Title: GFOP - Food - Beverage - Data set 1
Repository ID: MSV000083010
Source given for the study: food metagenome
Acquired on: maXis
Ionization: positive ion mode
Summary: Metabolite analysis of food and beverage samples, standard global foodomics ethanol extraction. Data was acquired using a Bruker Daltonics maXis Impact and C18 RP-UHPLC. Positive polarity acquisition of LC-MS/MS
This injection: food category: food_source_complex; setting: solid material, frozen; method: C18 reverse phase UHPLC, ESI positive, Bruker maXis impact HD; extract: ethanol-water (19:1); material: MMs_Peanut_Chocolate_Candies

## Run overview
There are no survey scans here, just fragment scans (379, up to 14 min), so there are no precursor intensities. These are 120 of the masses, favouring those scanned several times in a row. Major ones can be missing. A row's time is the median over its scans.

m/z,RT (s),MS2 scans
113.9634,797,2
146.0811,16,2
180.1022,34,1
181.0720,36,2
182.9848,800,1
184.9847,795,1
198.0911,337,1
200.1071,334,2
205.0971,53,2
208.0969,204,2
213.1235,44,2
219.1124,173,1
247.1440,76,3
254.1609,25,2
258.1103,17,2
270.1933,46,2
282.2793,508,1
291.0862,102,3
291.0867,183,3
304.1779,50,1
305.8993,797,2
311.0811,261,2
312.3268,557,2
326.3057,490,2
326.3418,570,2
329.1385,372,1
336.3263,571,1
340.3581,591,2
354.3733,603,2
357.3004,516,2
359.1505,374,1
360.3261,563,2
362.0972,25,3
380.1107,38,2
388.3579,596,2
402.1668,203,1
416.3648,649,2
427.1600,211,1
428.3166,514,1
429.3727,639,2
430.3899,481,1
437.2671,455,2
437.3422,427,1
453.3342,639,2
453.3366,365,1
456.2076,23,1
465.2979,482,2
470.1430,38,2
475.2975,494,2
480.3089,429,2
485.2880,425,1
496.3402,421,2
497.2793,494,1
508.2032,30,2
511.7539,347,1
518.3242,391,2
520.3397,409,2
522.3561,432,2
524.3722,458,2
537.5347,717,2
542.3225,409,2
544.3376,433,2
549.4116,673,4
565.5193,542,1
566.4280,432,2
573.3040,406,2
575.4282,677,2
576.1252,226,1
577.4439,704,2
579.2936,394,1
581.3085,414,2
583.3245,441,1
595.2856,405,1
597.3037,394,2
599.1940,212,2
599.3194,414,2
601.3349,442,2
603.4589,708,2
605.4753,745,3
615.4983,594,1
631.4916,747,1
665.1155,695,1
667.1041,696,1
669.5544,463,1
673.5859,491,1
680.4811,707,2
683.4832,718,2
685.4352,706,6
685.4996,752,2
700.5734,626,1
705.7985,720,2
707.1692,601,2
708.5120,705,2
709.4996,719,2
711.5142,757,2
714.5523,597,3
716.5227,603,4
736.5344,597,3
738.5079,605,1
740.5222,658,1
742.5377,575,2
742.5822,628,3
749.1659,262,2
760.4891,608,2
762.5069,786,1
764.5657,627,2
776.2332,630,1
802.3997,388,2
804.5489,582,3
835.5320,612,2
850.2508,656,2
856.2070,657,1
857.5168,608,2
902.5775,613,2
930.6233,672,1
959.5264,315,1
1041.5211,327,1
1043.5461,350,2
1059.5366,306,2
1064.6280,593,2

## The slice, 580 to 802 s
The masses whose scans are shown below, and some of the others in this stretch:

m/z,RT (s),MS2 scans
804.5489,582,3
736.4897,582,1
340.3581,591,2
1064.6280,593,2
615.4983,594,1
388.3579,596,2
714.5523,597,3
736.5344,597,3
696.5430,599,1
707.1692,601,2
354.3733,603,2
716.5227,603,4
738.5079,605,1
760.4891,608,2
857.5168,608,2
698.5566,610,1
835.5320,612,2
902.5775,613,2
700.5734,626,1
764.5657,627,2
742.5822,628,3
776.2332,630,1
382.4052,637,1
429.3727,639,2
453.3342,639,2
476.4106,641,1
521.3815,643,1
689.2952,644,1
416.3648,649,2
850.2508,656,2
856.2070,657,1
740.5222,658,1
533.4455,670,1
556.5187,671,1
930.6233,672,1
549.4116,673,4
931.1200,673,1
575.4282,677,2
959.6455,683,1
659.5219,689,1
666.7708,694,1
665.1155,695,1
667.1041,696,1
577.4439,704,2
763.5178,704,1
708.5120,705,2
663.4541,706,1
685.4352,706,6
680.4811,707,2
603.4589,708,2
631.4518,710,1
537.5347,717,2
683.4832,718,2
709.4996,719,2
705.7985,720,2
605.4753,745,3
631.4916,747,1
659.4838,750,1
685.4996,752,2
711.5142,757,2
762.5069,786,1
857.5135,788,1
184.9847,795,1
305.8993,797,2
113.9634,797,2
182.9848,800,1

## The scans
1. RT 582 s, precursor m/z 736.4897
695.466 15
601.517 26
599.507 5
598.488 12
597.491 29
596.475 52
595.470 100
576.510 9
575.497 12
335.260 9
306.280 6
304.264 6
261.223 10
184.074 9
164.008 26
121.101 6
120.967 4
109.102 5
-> Ion formula C41H71NO8P+; adduct and structure open.

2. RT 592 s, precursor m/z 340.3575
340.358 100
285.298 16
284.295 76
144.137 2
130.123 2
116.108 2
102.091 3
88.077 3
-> Likely formula C22H45NO ([M+H]+, ion C22H46NO+). Likely class: Fatty Acyls.
Peak assignments:
- 88.077 C4H10NO+
- 284.295 C18H38NO+ loss of C4H8
- 340.358 C22H46NO+ (precursor)
Possible structures for C22H45NO [M+H]+ (probability):
- N-butyloctadecanamide, CCCCCCCCCCCCCCCCCC(=O)NCCCC, p=23%
- other, p=77%

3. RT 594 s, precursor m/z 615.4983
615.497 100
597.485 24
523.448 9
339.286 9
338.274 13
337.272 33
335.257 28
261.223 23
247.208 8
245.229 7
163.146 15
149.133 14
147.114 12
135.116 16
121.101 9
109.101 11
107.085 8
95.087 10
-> Ion formula probably C39H67O5+.

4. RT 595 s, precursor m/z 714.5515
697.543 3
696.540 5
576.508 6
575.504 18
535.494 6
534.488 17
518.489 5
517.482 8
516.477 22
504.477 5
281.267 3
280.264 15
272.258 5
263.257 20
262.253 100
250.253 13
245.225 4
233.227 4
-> A weak lead: HexCer 34:2;O3, C40H75NO9, [M+H]+.
Peak assignments:
- 250.253 C17H32N+
- 262.253 C18H32N+
- 272.258 C16H34NO2+
- 280.264 C18H34NO+
- 504.477 C33H62NO2+
- 516.477 C34H62NO2+ loss of C6H14O7
- 534.488 C34H64NO3+ loss of C6H12O6
- 575.504 C37H67O4+ loss of C3H9NO5
- 696.540 C40H74NO8+ loss of H2O

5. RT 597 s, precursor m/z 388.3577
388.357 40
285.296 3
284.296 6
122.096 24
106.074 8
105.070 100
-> Tentatively N-(2-phenylethyl)octadecanamide, CCCCCCCCCCCCCCCCCC(=O)NCCc1ccccc1 or a related isomer (C26H45NO, [M+H]+). This structure is predicted, not taken from a compound database. Likely class: Fatty Acyls.
Peak assignments:
- 105.070 C8H9+
- 122.096 C8H12N+
- 388.357 C26H46NO+ (precursor)

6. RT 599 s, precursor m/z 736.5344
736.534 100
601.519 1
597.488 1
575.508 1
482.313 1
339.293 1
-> Elutes with scan 4, and together they fit one molecule, C40H75NO9, as [M+H]+ there and [M+Na]+ here. A weak lead: HexCer 34:2;O3, C40H75NO9, [M+Na]+. Another ion of the same compound would help confirm this.
Peak assignments:
- 339.293 C24H37N+•
- 597.488 C39H65O4+
- 601.519 C39H69O4+
- 736.534 C40H75NNaO9+ (precursor)

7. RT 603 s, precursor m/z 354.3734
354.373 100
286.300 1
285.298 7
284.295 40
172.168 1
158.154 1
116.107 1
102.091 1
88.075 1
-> Likely formula C23H47NO ([M+H]+, ion C23H48NO+). Likely class: Fatty Acyls.
Peak assignments:
- 284.295 C18H38NO+ loss of C5H10
- 354.373 C23H48NO+ (precursor)

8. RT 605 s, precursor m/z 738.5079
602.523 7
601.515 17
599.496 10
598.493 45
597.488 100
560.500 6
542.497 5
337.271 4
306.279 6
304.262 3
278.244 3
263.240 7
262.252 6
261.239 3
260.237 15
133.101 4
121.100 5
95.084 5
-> Likely the lipid PE 34:2 (C39H74NO8P, [M+Na]+). Another ion of the same compound would help confirm this.
Peak assignments:
- 121.100 C9H13+
- 260.237 C18H30N+
- 262.252 C18H32N+
- 306.279 C20H36NO+
- 560.500 C34H67NNaO3+ loss of C5H7O5P
- 601.515 C37H70NaO4+ loss of C2H4NO4P

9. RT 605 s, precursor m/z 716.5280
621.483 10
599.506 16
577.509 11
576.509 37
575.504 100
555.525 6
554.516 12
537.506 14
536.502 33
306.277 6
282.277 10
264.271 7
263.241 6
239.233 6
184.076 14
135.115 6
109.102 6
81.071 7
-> Ion formula probably C43H74NO5S+.
Peak assignments:
- 109.102 C8H13+
- 184.076 C12H10NO+
- 536.502 C34H66NO3+ loss of C9H8O2S

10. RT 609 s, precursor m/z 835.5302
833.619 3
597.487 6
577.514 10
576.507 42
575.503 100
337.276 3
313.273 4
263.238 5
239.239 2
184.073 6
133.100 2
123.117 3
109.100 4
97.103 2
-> A weak lead: PI 34:2, C43H79O13P, [M+H]+.
Peak assignments:
- 263.238 C18H31O+
- 313.273 C19H37O3+
- 575.503 C37H67O4+
- 597.487 C32H70O7P+

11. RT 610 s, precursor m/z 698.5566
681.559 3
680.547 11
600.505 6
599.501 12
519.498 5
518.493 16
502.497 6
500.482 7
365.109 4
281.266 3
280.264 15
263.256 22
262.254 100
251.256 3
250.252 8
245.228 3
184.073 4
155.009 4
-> Ion formula C40H76NO8+; adduct and structure open.

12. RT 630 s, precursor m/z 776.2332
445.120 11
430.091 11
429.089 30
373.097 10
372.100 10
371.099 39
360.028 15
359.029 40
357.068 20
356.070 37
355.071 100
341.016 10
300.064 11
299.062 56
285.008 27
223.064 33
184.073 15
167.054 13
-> Likely siloxane background ion.

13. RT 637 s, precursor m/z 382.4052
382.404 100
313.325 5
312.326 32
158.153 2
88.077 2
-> Likely formula C25H51NO ([M+H]+, ion C25H52NO+). Likely class: Fatty Acyls.
Peak assignments:
- 158.153 C9H20NO+
- 312.326 C20H42NO+ loss of C5H10
- 382.404 C25H52NO+ (precursor)
Possible structures for C25H51NO [M+H]+ (probability):
- amylamine-C20:0, CCCCCCCCCCCCCCCCCCCC(=O)NCCCCC, p=14%
- CCCCCCCCCCCCCCCCCCCC(=O)NCC(C)CC (in silico), p=6%
- CCCCCCCCCCCCCCCCCCCC(=O)NCCC(C)C (in silico), p=3%
- other, p=77%

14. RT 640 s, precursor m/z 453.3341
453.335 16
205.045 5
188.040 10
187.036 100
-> Ion formula probably C28H46NaO3+.
Peak assignments:
- 187.036 C9H8NaO3+
- 453.335 C28H46NaO3+ (precursor)
Possible structures for C28H46O3 [M+Na]+ (probability):
- Cc1c(O)cc2c(c1C=O)OC(C)(CCCC(C)CCCC(C)CCCC(C)C)CC2, p=11%
- Cc1cc(O)c(C=O)c2c1OC(C)(CCCC(C)CCCC(C)CCCC(C)C)CC2, p=10%
- CC(=O)c1c(O)ccc2c1OC(C)(CCCC(C)CCCC(C)CCCC(C)C)CC2, p=6%
- CC(=O)c1cc2c(cc1O)OC(C)(CCCC(C)CCCC(C)CCCC(C)C)CC2, p=4%
- other, p=69%

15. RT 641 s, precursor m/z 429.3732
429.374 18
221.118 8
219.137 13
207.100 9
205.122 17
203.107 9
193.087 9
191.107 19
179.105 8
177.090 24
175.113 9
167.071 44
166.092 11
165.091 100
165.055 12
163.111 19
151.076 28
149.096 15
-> Ion formula C29H49O2+; adduct and structure open. A better scan would help confirm this.
Peak assignments:
- 149.096 C10H13O+
- 151.076 C9H11O2+
- 163.111 C11H15O+
- 165.091 C10H13O2+
- 177.090 C11H13O2+
- 179.105 C11H15O2+
- 191.107 C12H15O2+
- 203.107 C13H15O2+
- 205.122 C13H17O2+
- 219.137 C14H19O2+
- 429.374 C29H49O2+ (precursor)

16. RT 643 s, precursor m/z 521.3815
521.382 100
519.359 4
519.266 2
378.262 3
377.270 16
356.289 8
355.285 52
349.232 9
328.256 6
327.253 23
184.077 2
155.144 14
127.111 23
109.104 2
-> Likely formula C29H54O6 ([M+Na]+, ion C29H54NaO6+). Likely class: Glycerolipids. A better scan would help confirm this.
Peak assignments:
- 127.111 C8H15O+
- 327.253 C19H35O4+ loss of C10H19NaO2
- 355.285 C21H39O4+ loss of C8H15NaO2
- 521.382 C29H54NaO6+ (precursor)

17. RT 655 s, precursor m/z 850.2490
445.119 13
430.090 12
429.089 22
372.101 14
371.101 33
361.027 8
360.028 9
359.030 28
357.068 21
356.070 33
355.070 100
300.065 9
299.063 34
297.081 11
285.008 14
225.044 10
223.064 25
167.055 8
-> Likely siloxane background ion.

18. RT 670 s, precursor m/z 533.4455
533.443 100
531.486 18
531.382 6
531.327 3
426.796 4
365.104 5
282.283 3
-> Ion formula C34H58N2NaO+; adduct and structure open. Another ion of the same compound would help confirm this.

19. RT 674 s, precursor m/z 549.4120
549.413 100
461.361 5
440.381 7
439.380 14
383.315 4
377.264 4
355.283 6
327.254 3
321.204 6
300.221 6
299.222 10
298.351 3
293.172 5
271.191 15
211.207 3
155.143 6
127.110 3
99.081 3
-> Ion formula probably C31H58NaO6+.
Peak assignments:
- 99.081 C6H11O+
- 155.143 C10H19O+
- 271.191 C15H27O4+
- 293.172 C15H26NaO4+
- 299.222 C17H31O4+
- 321.204 C17H30NaO4+
- 383.315 C23H43O4+ loss of C8H15NaO2
- 549.413 C31H58NaO6+ (precursor)

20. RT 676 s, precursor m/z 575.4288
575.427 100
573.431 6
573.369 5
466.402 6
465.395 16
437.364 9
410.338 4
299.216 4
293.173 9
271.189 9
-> Likely formula C33H60O6 ([M+Na]+, ion C33H60NaO6+). Likely class: Glycerolipids. A better scan would help confirm this.
Peak assignments:
- 271.189 C15H27O4+
- 293.173 C17H25O4+
- 465.395 C29H53O4+ loss of C4H7NaO2
- 575.427 C33H60NaO6+ (precursor)

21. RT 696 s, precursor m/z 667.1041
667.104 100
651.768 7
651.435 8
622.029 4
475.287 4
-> Likely inorganic or metal-containing ion. A better scan would help confirm this.

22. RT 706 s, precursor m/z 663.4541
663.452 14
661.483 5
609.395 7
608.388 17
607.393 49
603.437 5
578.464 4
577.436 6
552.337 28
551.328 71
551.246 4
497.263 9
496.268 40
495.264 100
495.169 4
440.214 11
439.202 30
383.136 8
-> C42H63O4P, seen as [M+H]+. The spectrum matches Tris(2,4-di-tert-butylphenyl)phosphate, CC(C)(C)c1ccc(OP(=O)(Oc2ccc(C(C)(C)C)cc2C(C)(C)C)Oc2ccc(C(C)(C)C)cc2C(C)(C)C)c(C(C)(C)C)c1 (MSI level 2). Compound class: Organic acids and derivatives / Organic phosphoric acids and derivatives.
Peak assignments:
- 439.202 C26H32O4P+
- 495.264 C30H40O4P+ loss of C12H24
- 551.328 C34H48O4P+ loss of C8H16
- 552.337 C34H49O4P+•
- 607.393 C38H56O4P+ loss of C4H8
- 663.452 C42H64O4P+ (precursor)

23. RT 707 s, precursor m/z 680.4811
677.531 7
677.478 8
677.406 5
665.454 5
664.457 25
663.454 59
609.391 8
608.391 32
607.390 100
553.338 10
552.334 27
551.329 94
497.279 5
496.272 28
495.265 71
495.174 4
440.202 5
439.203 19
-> Appears at about the same time as scan 22, and together they fit one molecule, C42H63O4P, as [M+H]+ there and [M+NH4]+ here. [M+NH4]+ of C42H63O4P, probably Tris(2,4-di-tert-butylphenyl)phosphate, CC(C)(C)c1ccc(OP(=O)(Oc2ccc(C(C)(C)C)cc2C(C)(C)C)Oc2ccc(C(C)(C)C)cc2C(C)(C)C)c(C(C)(C)C)c1. Likely class: Organic phosphoric acids and derivatives.
Peak assignments:
- 439.203 C26H32O4P+
- 495.265 C30H40O4P+ loss of C12H27N
- 496.272 C30H41O4P+•
- 497.279 C30H42O4P+ loss of C12H25N
- 551.329 C34H48O4P+ loss of C8H19N
- 607.390 C38H56O4P+ loss of C4H11N
- 663.454 C42H64O4P+ loss of NH3
Possible structures for C42H63O4P [M+NH4]+ (probability):
- Tris(2,4-di-tert-butylphenyl)phosphate, CC(C)(C)c1ccc(OP(=O)(Oc2ccc(C(C)(C)C)cc2C(C)(C)C)Oc2ccc(C(C)(C)C)cc2C(C)(C)C)c(C(C)(C)C)c1, p=80%
- other, p=20%

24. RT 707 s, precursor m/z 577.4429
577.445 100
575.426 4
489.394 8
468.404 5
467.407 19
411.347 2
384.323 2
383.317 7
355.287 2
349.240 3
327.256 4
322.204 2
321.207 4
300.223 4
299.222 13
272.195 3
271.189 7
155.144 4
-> Ion formula probably C33H62NaO6+.
Peak assignments:
- 271.189 C15H27O4+
- 299.222 C17H31O4+
- 411.347 C25H47O4+ loss of C8H15NaO2
- 489.394 C31H53O4+
- 577.445 C33H62NaO6+ (precursor)

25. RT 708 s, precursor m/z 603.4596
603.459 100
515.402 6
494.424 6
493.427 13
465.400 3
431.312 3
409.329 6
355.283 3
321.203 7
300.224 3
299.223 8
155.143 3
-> Ion formula C35H64NaO6+; adduct and structure open.

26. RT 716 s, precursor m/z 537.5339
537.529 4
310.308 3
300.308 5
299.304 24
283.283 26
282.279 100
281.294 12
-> Tentatively N-[2-(hexadecanoylamino)ethyl]hexadecanamide, CCCCCCCCCCCCCCCC(=O)NCCNC(=O)CCCCCCCCCCCCCCC or a related isomer (C34H68N2O2, [M+H]+). Likely class: Fatty Acyls.
Peak assignments:
- 281.294 C18H37N2+
- 282.279 C18H36NO+
- 299.304 C18H39N2O+
- 537.529 C34H69N2O2+ (precursor)

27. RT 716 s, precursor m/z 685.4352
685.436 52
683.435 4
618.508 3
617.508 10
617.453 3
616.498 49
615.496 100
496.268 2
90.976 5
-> Comes out with scan 22, and together they fit one molecule, C42H63O4P, as [M+H]+ there and [M+Na]+ here. That would make the ion C42H63NaO4P+.

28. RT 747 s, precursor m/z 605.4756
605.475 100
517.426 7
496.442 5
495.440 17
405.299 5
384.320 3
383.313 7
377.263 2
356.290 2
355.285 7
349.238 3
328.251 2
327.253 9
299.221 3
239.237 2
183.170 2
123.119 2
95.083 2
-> Ion formula probably C35H66NaO6+.
Peak assignments:
- 239.237 C16H31O+
- 299.221 C17H31O4+
- 327.253 C19H35O4+
- 355.285 C21H39O4+
- 405.299 C23H42NaO4+
- 517.426 C33H57O4+
- 605.475 C35H66NaO6+ (precursor)

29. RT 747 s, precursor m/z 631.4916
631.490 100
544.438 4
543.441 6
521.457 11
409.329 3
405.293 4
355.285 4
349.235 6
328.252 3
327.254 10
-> Ion formula probably C37H68NaO6+.
Peak assignments:
- 327.254 C19H35O4+
- 349.235 C19H34NaO4+
- 355.285 C21H39O4+
- 409.329 C23H46NaO4+
- 521.457 C33H61O4+ loss of C4H7NaO2
- 543.441 C35H59O4+
- 631.490 C37H68NaO6+ (precursor)

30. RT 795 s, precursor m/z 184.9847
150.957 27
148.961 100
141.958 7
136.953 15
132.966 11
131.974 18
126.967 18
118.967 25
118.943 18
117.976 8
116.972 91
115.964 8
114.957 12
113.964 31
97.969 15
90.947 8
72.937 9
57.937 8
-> Likely inorganic or metal-containing ion.

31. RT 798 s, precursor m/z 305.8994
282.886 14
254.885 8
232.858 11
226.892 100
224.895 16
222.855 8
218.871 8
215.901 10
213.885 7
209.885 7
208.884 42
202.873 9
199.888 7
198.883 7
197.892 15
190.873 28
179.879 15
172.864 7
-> Likely inorganic or metal-containing ion.

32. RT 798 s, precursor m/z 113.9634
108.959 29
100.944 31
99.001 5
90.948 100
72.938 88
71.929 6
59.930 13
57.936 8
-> Likely inorganic or metal-containing ion.

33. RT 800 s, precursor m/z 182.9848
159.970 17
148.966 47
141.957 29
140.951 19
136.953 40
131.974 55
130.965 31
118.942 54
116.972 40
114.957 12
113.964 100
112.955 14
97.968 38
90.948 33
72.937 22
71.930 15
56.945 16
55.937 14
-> Likely inorganic or metal-containing ion.

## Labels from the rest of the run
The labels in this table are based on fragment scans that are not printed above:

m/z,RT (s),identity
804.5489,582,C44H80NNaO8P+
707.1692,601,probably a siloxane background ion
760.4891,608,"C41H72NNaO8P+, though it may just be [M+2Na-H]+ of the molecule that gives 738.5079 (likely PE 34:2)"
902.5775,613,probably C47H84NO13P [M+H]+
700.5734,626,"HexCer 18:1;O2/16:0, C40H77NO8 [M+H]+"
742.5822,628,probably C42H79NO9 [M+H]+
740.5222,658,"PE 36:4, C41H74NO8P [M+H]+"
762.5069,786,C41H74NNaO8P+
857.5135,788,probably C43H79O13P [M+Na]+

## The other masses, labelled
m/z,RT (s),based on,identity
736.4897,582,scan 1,probably C41H71NO8P+
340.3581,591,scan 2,probably C22H45NO [M+H]+
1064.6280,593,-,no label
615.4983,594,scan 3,tentatively C39H67O5+
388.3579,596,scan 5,"tentatively N-(2-phenylethyl)octadecanamide or an isomer, C26H45NO [M+H]+"
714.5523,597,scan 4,"tentatively HexCer 34:2;O3, C40H75NO9 [M+H]+"
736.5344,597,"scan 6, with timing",probably [M+Na]+ of the molecule that gives 714.5523 (tentatively HexCer 34:2;O3)
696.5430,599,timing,probably [M+H-H2O]+ of the molecule that gives 714.5523 (tentatively HexCer 34:2;O3)
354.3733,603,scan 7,probably C23H47NO [M+H]+
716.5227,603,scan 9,tentatively C43H74NO5S+
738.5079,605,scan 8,"likely PE 34:2, C39H74NO8P [M+Na]+"
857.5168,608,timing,probably [M+Na]+ of the molecule that gives 835.5320 (tentatively PI 34:2)
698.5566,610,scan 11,probably C40H76NO8+
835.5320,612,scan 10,"tentatively PI 34:2, C43H79O13P [M+H]+"
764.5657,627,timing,probably [M+Na]+ of the molecule that gives 742.5822 (C42H79NO9)
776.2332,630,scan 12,probably a siloxane background ion
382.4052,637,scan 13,probably C25H51NO [M+H]+
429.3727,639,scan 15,probably C29H49O2+
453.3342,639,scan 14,tentatively C28H46NaO3+
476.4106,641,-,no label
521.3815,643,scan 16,probably C29H54O6 [M+Na]+
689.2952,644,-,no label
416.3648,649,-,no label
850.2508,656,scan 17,probably a siloxane background ion
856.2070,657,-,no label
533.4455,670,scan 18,probably C34H58N2NaO+
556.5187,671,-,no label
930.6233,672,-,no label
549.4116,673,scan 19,tentatively C31H58NaO6+
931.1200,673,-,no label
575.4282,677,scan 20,probably C33H60O6 [M+Na]+
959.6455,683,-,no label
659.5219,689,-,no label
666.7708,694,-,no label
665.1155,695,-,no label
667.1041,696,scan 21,probably an inorganic or metal-containing ion
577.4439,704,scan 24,tentatively C33H62NaO6+
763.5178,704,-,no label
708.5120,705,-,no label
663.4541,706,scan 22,"putatively Tris(2,4-di-tert-butylphenyl)phosphate, C42H63O4P [M+H]+, usually a lab contaminant"
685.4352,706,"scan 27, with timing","probably [M+Na]+ of the molecule that gives 663.4541 (putatively Tris(2,4-di-tert-butylphenyl)phosphate), usually a lab contaminant"
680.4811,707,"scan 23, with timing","probably [M+NH4]+ of the molecule that gives 663.4541 (putatively Tris(2,4-di-tert-butylphenyl)phosphate), usually a lab contaminant"
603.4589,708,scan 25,probably C35H64NaO6+
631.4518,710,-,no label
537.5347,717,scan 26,"tentatively N-[2-(hexadecanoylamino)ethyl]hexadecanamide or an isomer, C34H68N2O2 [M+H]+, usually a lab contaminant"
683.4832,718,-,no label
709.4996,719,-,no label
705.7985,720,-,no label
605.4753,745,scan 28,tentatively C35H66NaO6+
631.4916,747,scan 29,tentatively C37H68NaO6+
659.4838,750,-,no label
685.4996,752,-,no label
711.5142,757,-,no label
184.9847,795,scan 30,probably an inorganic or metal-containing ion
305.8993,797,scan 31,probably an inorganic or metal-containing ion
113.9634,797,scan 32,probably an inorganic or metal-containing ion
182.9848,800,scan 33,probably an inorganic or metal-containing ion

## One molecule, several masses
- At 597 s, 3 masses probably come from one molecule, tentatively HexCer 34:2;O3 (C40H75NO9): 714.5523 [M+H]+, 736.5344 [M+Na]+ and 696.5430 [M+H-H2O]+.
- At 612 s, 2 masses probably come from one molecule, tentatively PI 34:2 (C43H79O13P): 835.5320 [M+H]+ and 857.5168 [M+Na]+.
- At 628 s, 2 masses probably come from one molecule, C42H79NO9: 742.5822 [M+H]+ and 764.5657 [M+Na]+.
- At 706 s, 3 masses probably come from one molecule, putatively Tris(2,4-di-tert-butylphenyl)phosphate (C42H63O4P), usually a lab contaminant: 663.4541 [M+H]+, 685.4352 [M+Na]+ and 680.4811 [M+NH4]+.